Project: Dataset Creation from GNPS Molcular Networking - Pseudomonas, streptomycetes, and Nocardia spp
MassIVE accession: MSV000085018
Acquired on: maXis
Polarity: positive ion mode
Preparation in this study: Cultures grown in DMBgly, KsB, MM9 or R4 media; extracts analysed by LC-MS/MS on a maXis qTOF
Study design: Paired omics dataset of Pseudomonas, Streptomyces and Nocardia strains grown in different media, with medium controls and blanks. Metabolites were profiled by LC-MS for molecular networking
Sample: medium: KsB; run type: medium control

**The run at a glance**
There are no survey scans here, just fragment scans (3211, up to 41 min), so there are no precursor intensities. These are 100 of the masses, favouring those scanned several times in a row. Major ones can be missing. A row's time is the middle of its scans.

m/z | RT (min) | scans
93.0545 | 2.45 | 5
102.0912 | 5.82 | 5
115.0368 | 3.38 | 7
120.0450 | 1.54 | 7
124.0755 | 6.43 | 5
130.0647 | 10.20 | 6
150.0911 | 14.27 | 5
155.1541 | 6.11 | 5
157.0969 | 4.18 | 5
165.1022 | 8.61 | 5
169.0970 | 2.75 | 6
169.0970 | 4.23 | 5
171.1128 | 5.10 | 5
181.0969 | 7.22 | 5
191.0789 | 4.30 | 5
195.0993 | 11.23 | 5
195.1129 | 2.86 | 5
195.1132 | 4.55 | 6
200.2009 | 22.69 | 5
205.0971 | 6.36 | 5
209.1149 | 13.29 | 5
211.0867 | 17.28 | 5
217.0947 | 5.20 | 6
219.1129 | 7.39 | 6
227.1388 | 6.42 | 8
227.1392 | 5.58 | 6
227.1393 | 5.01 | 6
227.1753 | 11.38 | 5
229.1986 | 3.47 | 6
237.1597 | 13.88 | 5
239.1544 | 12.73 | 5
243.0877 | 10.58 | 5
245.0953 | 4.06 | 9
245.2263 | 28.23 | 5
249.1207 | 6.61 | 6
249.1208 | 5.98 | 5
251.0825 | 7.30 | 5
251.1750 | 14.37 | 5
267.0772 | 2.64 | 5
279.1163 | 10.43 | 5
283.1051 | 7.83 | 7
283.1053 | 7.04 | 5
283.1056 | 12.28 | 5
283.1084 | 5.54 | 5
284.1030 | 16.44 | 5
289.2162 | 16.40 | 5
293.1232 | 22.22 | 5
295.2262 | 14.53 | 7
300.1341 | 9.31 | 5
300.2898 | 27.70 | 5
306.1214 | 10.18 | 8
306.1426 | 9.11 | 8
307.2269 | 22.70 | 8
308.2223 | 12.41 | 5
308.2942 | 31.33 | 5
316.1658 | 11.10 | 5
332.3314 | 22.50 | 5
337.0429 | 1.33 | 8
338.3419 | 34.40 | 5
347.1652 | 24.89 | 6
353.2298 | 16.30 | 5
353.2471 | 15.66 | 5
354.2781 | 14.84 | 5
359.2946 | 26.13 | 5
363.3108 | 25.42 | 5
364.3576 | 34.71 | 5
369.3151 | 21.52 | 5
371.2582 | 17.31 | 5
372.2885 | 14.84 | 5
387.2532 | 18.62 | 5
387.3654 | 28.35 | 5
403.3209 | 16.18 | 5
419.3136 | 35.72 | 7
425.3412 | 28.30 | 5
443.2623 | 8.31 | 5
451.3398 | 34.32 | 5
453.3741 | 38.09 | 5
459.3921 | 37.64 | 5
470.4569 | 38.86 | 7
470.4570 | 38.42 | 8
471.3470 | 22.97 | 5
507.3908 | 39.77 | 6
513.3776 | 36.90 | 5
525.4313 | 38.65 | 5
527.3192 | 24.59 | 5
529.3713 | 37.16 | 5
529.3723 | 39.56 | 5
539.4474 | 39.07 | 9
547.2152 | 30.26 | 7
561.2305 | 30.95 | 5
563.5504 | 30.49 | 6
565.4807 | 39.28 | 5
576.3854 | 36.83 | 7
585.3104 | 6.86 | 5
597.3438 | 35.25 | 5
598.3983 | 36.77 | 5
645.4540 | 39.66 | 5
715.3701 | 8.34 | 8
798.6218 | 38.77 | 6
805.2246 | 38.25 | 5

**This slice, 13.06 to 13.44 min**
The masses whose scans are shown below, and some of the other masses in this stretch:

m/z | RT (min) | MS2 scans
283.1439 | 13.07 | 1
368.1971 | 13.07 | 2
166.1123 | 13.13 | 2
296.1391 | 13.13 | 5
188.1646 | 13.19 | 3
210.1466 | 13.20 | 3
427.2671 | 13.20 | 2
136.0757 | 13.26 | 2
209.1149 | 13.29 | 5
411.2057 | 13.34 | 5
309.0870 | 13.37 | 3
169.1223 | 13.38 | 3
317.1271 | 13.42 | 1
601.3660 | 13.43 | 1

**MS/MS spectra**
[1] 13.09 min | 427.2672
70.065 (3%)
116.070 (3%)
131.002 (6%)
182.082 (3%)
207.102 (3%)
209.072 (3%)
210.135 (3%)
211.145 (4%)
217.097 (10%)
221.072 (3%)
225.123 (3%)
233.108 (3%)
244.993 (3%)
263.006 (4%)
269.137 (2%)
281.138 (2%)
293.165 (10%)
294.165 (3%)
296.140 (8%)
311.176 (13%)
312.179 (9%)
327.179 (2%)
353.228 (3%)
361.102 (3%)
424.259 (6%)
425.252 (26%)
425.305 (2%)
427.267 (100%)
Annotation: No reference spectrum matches. No confident formula. Fragments with one fitting formula: 116.070 C5H10NO2+, 70.065 C4H8N+.

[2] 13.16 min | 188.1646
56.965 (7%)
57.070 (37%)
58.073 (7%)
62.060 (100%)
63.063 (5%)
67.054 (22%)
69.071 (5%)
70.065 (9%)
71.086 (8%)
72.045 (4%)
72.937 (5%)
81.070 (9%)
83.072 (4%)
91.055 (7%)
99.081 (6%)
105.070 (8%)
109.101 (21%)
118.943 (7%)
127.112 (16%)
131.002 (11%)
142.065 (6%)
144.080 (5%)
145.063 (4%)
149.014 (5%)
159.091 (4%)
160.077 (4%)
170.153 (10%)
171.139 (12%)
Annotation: The ion is C10H22NO2+. (p = 1.00).
Annotated peaks: 171.139: C10H19O2+ loss of NH3; 170.153: C10H20NO+ loss of H2O; 127.112: C8H15O+ loss of C2H7NO; 109.101: C8H13+; 99.081: C6H11O+ loss of C4H11NO; 91.055: C7H7+; 81.070: C6H9+; 71.086: C5H11+ loss of C5H11NO2; 70.065: C4H8N+ loss of C6H14O2; 69.071: C5H9+ loss of C5H13NO2; 67.054: C5H7+; 62.060: C2H8NO+ loss of C8H14O; 57.070: C4H9+ loss of C6H13NO2

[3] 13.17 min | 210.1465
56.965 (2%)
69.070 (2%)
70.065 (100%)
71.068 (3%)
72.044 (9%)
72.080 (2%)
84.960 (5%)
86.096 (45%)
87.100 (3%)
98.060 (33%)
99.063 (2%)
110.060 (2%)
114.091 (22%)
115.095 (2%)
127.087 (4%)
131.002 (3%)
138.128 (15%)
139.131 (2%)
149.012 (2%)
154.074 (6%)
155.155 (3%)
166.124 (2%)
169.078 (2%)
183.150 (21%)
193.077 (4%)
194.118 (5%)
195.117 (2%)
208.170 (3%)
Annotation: C10H21NNaO2+; most likely C10H21NO2 as [M+Na]+. No structure assigned. Another ion of the same compound would help confirm this. (p = 0.92).
Annotated peaks: 138.128: C9H16N+; 114.091: C6H12NO+ loss of C4H9NaO; 98.060: C5H8NO+; 86.096: C5H12N+ loss of C5H9NaO2; 72.044: C3H6NO+ loss of C7H15NaO; 70.065: C4H8N+ loss of C6H13NaO2

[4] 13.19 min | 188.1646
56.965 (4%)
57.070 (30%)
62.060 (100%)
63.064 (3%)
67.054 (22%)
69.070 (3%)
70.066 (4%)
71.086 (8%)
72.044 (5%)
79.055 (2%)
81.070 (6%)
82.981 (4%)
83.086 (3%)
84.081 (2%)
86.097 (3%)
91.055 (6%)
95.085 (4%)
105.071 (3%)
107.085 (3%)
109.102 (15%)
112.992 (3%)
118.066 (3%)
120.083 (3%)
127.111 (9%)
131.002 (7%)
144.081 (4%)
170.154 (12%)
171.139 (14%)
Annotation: Appears at about the same time as scan 3, and the two masses fit one molecule, C10H21NO2, as [M+Na]+ there and [M+H]+ here. [M+H]+ of C10H21NO2; best candidate, uncertain: NAE 8:0, CCCCCCCC(=O)NCCO. (p = 0.63). Class: Organonitrogen compounds.
Ranked candidates for C10H21NO2 [M+H]+: NAE 8:0, CCCCCCCC(=O)NCCO: 0.63; none of these: 0.37
Annotated peaks: 171.139: C10H19O2+ loss of NH3; 170.154: C10H20NO+ loss of H2O; 127.111: C8H15O+ loss of C2H7NO; 109.102: C8H13+; 91.055: C7H7+; 81.070: C6H9+; 72.044: C3H6NO+ loss of C7H16O; 71.086: C5H11+ loss of C5H11NO2; 70.066: C4H8N+ loss of C6H14O2; 67.054: C5H7+; 62.060: C2H8NO+ loss of C8H14O; 57.070: C4H9+ loss of C6H13NO2

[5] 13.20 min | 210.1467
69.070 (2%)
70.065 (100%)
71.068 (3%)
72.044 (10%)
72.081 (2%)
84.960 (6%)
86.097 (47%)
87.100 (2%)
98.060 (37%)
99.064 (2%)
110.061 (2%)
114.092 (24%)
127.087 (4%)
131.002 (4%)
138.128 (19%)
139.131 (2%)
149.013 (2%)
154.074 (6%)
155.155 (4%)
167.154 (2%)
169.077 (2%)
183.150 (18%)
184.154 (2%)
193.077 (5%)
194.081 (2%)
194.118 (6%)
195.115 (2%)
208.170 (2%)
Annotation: Elutes with scan 4, and together they fit one molecule, C10H21NO2, as [M+H]+ there and [M+Na]+ here. The ion is then C10H21NNaO2+.
Annotated peaks: 138.128: C9H16N+; 114.092: C6H12NO+ loss of C4H9NaO; 98.060: C5H8NO+; 86.097: C5H12N+ loss of C5H9NaO2; 72.044: C3H6NO+ loss of C7H15NaO; 70.065: C4H8N+ loss of C6H13NaO2

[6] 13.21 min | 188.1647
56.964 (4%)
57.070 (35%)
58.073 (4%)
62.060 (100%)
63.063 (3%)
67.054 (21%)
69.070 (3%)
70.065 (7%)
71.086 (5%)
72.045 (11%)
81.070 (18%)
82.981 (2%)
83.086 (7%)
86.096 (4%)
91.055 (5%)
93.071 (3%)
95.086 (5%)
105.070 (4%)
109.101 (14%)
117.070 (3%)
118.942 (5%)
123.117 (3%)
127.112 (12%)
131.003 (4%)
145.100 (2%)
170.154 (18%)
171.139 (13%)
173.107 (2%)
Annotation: Comes out with scan 3, and together they fit one molecule, C10H21NO2, as [M+Na]+ there and [M+H]+ here. [M+H]+ of C10H21NO2; best candidate, uncertain: NAE 8:0, CCCCCCCC(=O)NCCO. (p = 0.62).
Ranked candidates for C10H21NO2 [M+H]+: NAE 8:0, CCCCCCCC(=O)NCCO: 0.62; none of these: 0.38
Annotated peaks: 171.139: C10H19O2+ loss of NH3; 170.154: C10H20NO+ loss of H2O; 127.112: C8H15O+ loss of C2H7NO; 109.101: C8H13+; 95.086: C7H11+; 91.055: C7H7+; 83.086: C6H11+ loss of C4H11NO2; 81.070: C6H9+; 72.045: C3H6NO+ loss of C7H16O; 71.086: C5H11+ loss of C5H11NO2; 70.065: C4H8N+ loss of C6H14O2; 67.054: C5H7+; 62.060: C2H8NO+ loss of C8H14O; 57.070: C4H9+ loss of C6H13NO2

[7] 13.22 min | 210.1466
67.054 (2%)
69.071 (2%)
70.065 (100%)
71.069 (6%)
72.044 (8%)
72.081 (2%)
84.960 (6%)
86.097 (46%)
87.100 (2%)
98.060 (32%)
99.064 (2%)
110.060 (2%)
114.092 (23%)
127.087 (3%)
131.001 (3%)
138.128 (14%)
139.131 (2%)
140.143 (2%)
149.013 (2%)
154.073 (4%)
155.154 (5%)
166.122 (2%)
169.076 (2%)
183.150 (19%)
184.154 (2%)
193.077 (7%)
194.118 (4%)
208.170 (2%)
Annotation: Comes out with scan 4, and together they fit one molecule, C10H21NO2, as [M+H]+ there and [M+Na]+ here. That would make the ion C10H21NNaO2+.
Annotated peaks: 138.128: C9H16N+; 114.092: C6H12NO+ loss of C4H9NaO; 98.060: C5H8NO+; 86.097: C5H12N+ loss of C5H9NaO2; 72.044: C3H6NO+ loss of C7H15NaO; 70.065: C4H8N+ loss of C6H13NaO2

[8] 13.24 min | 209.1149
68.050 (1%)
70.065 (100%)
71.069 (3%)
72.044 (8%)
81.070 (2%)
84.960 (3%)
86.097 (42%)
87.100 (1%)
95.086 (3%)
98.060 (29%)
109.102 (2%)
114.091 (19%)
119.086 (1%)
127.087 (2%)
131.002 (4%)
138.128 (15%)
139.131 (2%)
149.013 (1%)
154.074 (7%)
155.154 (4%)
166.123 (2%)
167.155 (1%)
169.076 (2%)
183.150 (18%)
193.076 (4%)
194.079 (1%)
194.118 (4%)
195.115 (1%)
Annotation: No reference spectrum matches. No confident formula. Fragments with one fitting formula: 114.091 C6H12NO+, 86.097 C5H12N+, 72.044 C3H6NO+, 70.065 C4H8N+. Possible markers: 86.097 (leucine or isoleucine immonium), 70.065 (proline immonium).

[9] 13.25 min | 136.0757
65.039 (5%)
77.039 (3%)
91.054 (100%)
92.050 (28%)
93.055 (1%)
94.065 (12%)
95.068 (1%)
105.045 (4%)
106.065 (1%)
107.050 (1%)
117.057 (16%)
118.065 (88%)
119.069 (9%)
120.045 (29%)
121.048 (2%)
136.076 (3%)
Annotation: The ion is C8H10NO+. (p = 1.00).
Annotated peaks: 136.076: C8H10NO+ precursor; 120.045: C7H6NO+ loss of CH4; 118.065: C8H8N+ loss of H2O; 117.057: C8H7N+•; 94.065: C6H8N+ loss of C2H2O; 92.050: C6H6N+ loss of C2H4O; 91.054: C7H7+ loss of CH3NO; 65.039: C5H5+ loss of C3H5NO

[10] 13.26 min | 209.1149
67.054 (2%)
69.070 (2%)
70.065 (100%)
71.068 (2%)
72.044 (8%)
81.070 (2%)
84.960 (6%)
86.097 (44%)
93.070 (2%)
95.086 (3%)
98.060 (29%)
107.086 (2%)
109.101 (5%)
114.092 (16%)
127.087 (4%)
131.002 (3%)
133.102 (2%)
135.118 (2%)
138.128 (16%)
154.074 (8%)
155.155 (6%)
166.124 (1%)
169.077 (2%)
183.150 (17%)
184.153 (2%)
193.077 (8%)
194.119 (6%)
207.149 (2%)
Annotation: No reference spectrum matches. No confident formula. Fragments with one fitting formula: 114.092 C6H12NO+, 86.097 C5H12N+, 72.044 C3H6NO+, 70.065 C4H8N+. Possible markers: 86.097 (leucine or isoleucine immonium), 70.065 (proline immonium).

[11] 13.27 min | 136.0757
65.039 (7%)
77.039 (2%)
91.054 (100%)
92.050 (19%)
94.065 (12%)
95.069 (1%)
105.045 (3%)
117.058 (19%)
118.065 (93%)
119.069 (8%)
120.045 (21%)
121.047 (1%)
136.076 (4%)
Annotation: The ion is C8H10NO+. (p = 1.00). Class: Organooxygen compounds.
Annotated peaks: 136.076: C8H10NO+ precursor; 120.045: C7H6NO+ loss of CH4; 118.065: C8H8N+ loss of H2O; 117.058: C8H7N+•; 94.065: C6H8N+ loss of C2H2O; 92.050: C6H6N+ loss of C2H4O; 91.054: C7H7+ loss of CH3NO; 65.039: C5H5+ loss of C3H5NO

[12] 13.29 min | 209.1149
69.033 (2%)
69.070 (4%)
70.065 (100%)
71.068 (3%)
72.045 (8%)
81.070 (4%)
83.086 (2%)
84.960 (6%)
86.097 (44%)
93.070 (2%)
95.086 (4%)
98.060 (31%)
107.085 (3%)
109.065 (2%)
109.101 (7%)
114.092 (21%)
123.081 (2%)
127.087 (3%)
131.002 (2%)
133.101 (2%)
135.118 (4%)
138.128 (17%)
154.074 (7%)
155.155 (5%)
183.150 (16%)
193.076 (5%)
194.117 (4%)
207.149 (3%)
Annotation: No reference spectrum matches. No confident formula. Fragments with one fitting formula: 114.092 C6H12NO+, 109.101 C8H13+, 86.097 C5H12N+, 72.045 C3H6NO+, 70.065 C4H8N+. Possible markers: 86.097 (leucine or isoleucine immonium), 70.065 (proline immonium).

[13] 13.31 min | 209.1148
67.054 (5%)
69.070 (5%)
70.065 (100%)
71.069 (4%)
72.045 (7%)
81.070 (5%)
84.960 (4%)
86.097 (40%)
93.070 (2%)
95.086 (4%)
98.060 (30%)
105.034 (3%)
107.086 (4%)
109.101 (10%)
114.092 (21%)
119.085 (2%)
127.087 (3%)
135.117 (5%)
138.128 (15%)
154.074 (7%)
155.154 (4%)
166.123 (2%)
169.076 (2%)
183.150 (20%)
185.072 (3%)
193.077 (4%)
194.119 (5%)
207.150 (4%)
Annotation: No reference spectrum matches. No confident formula. Fragments with one fitting formula: 114.092 C6H12NO+, 109.101 C8H13+, 86.097 C5H12N+, 72.045 C3H6NO+, 70.065 C4H8N+. Possible markers: 86.097 (leucine or isoleucine immonium), 70.065 (proline immonium).

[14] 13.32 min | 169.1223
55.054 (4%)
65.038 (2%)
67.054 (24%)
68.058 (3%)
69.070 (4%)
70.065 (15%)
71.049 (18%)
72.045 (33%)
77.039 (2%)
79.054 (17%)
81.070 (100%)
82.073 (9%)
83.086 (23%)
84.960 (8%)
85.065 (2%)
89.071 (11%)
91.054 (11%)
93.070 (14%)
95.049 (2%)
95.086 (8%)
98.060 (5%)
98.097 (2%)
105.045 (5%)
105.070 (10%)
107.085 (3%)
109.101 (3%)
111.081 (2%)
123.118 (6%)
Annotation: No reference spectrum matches. No confident formula. Fragments with one fitting formula: 123.118 C9H15+, 95.086 C7H11+, 93.070 C7H9+, 83.086 C6H11+, 81.070 C6H9+, 79.054 C6H7+, 67.054 C5H7+.

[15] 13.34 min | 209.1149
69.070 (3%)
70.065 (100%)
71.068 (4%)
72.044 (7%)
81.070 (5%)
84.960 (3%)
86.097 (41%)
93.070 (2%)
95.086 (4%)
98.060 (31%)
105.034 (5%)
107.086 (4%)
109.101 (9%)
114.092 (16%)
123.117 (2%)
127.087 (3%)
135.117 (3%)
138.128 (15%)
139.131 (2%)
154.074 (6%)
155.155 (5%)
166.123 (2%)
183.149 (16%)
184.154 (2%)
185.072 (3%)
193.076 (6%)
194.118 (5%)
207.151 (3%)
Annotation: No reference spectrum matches. No confident formula. Fragments with one fitting formula: 114.092 C6H12NO+, 109.101 C8H13+, 86.097 C5H12N+, 72.044 C3H6NO+, 70.065 C4H8N+. Possible markers: 86.097 (leucine or isoleucine immonium), 70.065 (proline immonium).

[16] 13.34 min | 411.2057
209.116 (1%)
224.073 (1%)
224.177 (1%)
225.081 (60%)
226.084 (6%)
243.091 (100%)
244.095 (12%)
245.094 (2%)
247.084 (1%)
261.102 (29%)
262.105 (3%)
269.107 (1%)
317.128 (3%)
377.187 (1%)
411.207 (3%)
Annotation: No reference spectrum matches. Candidate ion formulas, none certain: C18H37O6P2+, score 0.31.

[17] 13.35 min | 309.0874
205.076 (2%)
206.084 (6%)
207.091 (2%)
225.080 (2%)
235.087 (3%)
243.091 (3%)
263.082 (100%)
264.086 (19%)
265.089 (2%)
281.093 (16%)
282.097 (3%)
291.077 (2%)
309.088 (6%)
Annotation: [M+H]+ of C17H12N2O4, probably Flazin, O=C(O)c1cc2c([nH]c3ccccc32)c(-c2ccc(CO)o2)n1. (p = 0.81). Class: Harmala alkaloids.
Ranked candidates for C17H12N2O4 [M+H]+: Flazin, O=C(O)c1cc2c([nH]c3ccccc32)c(-c2ccc(CO)o2)n1: 0.81; none of these: 0.19
Annotated peaks: 309.088: C17H13N2O4+ precursor; 281.093: C16H13N2O3+ loss of CO; 263.082: C16H11N2O2+ loss of CH2O2

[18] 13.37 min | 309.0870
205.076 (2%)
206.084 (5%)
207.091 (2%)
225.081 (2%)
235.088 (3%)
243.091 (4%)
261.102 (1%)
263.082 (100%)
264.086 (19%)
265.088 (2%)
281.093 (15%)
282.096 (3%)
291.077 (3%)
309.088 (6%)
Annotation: [M+H]+ of C17H12N2O4, probably Flazin, O=C(O)c1cc2c([nH]c3ccccc32)c(-c2ccc(CO)o2)n1. (p = 0.80). Class: Harmala alkaloids.
Ranked candidates for C17H12N2O4 [M+H]+: Flazin, O=C(O)c1cc2c([nH]c3ccccc32)c(-c2ccc(CO)o2)n1: 0.80; none of these: 0.20
Annotated peaks: 309.088: C17H13N2O4+ precursor; 281.093: C16H13N2O3+ loss of CO; 263.082: C16H11N2O2+ loss of CH2O2

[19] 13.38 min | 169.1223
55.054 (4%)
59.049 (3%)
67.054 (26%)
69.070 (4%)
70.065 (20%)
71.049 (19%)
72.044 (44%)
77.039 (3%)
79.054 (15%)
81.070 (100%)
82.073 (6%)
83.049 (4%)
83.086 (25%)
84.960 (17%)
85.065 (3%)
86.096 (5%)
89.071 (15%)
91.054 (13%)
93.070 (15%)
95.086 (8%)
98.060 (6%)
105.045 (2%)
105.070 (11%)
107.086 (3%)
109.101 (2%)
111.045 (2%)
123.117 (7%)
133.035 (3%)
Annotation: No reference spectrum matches. No confident formula. Fragments with one fitting formula: 123.117 C9H15+, 98.060 C5H8NO+, 95.086 C7H11+, 93.070 C7H9+, 83.086 C6H11+, 81.070 C6H9+, 79.054 C6H7+, 71.049 C4H7O+, 67.054 C5H7+.

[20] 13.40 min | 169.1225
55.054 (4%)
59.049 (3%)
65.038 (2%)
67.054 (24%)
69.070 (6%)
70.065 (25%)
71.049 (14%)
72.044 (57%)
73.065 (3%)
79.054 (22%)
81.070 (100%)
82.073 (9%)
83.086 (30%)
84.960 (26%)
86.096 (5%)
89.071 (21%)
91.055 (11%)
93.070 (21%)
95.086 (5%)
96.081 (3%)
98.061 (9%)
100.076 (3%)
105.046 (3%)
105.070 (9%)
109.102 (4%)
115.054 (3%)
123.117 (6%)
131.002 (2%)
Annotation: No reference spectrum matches. No confident formula. Fragments with one fitting formula: 123.117 C9H15+, 98.061 C5H8NO+, 95.086 C7H11+, 93.070 C7H9+, 83.086 C6H11+, 81.070 C6H9+, 79.054 C6H7+, 69.070 C5H9+, 67.054 C5H7+.

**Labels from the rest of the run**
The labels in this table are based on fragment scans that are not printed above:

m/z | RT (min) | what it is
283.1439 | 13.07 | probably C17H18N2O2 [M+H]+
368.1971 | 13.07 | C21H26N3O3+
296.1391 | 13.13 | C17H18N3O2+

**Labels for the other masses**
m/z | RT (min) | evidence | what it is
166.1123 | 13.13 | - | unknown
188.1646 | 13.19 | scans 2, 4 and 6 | tentatively NAE 8:0, C10H21NO2 [M+H]+
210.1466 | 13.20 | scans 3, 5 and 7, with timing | probably [M+Na]+ of the molecule that gives 188.1646 (tentatively NAE 8:0)
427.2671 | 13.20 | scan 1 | unknown
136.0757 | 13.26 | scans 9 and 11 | C8H10NO+
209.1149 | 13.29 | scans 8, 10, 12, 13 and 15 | unknown
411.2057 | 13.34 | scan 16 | unknown
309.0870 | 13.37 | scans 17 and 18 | likely Flazin, C17H12N2O4 [M+H]+
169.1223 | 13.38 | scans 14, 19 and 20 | unknown
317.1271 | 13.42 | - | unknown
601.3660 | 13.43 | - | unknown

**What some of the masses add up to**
- At 13.19 min, 2 masses probably come from one molecule, tentatively NAE 8:0 (C10H21NO2): 188.1646 [M+H]+ and 210.1466 [M+Na]+.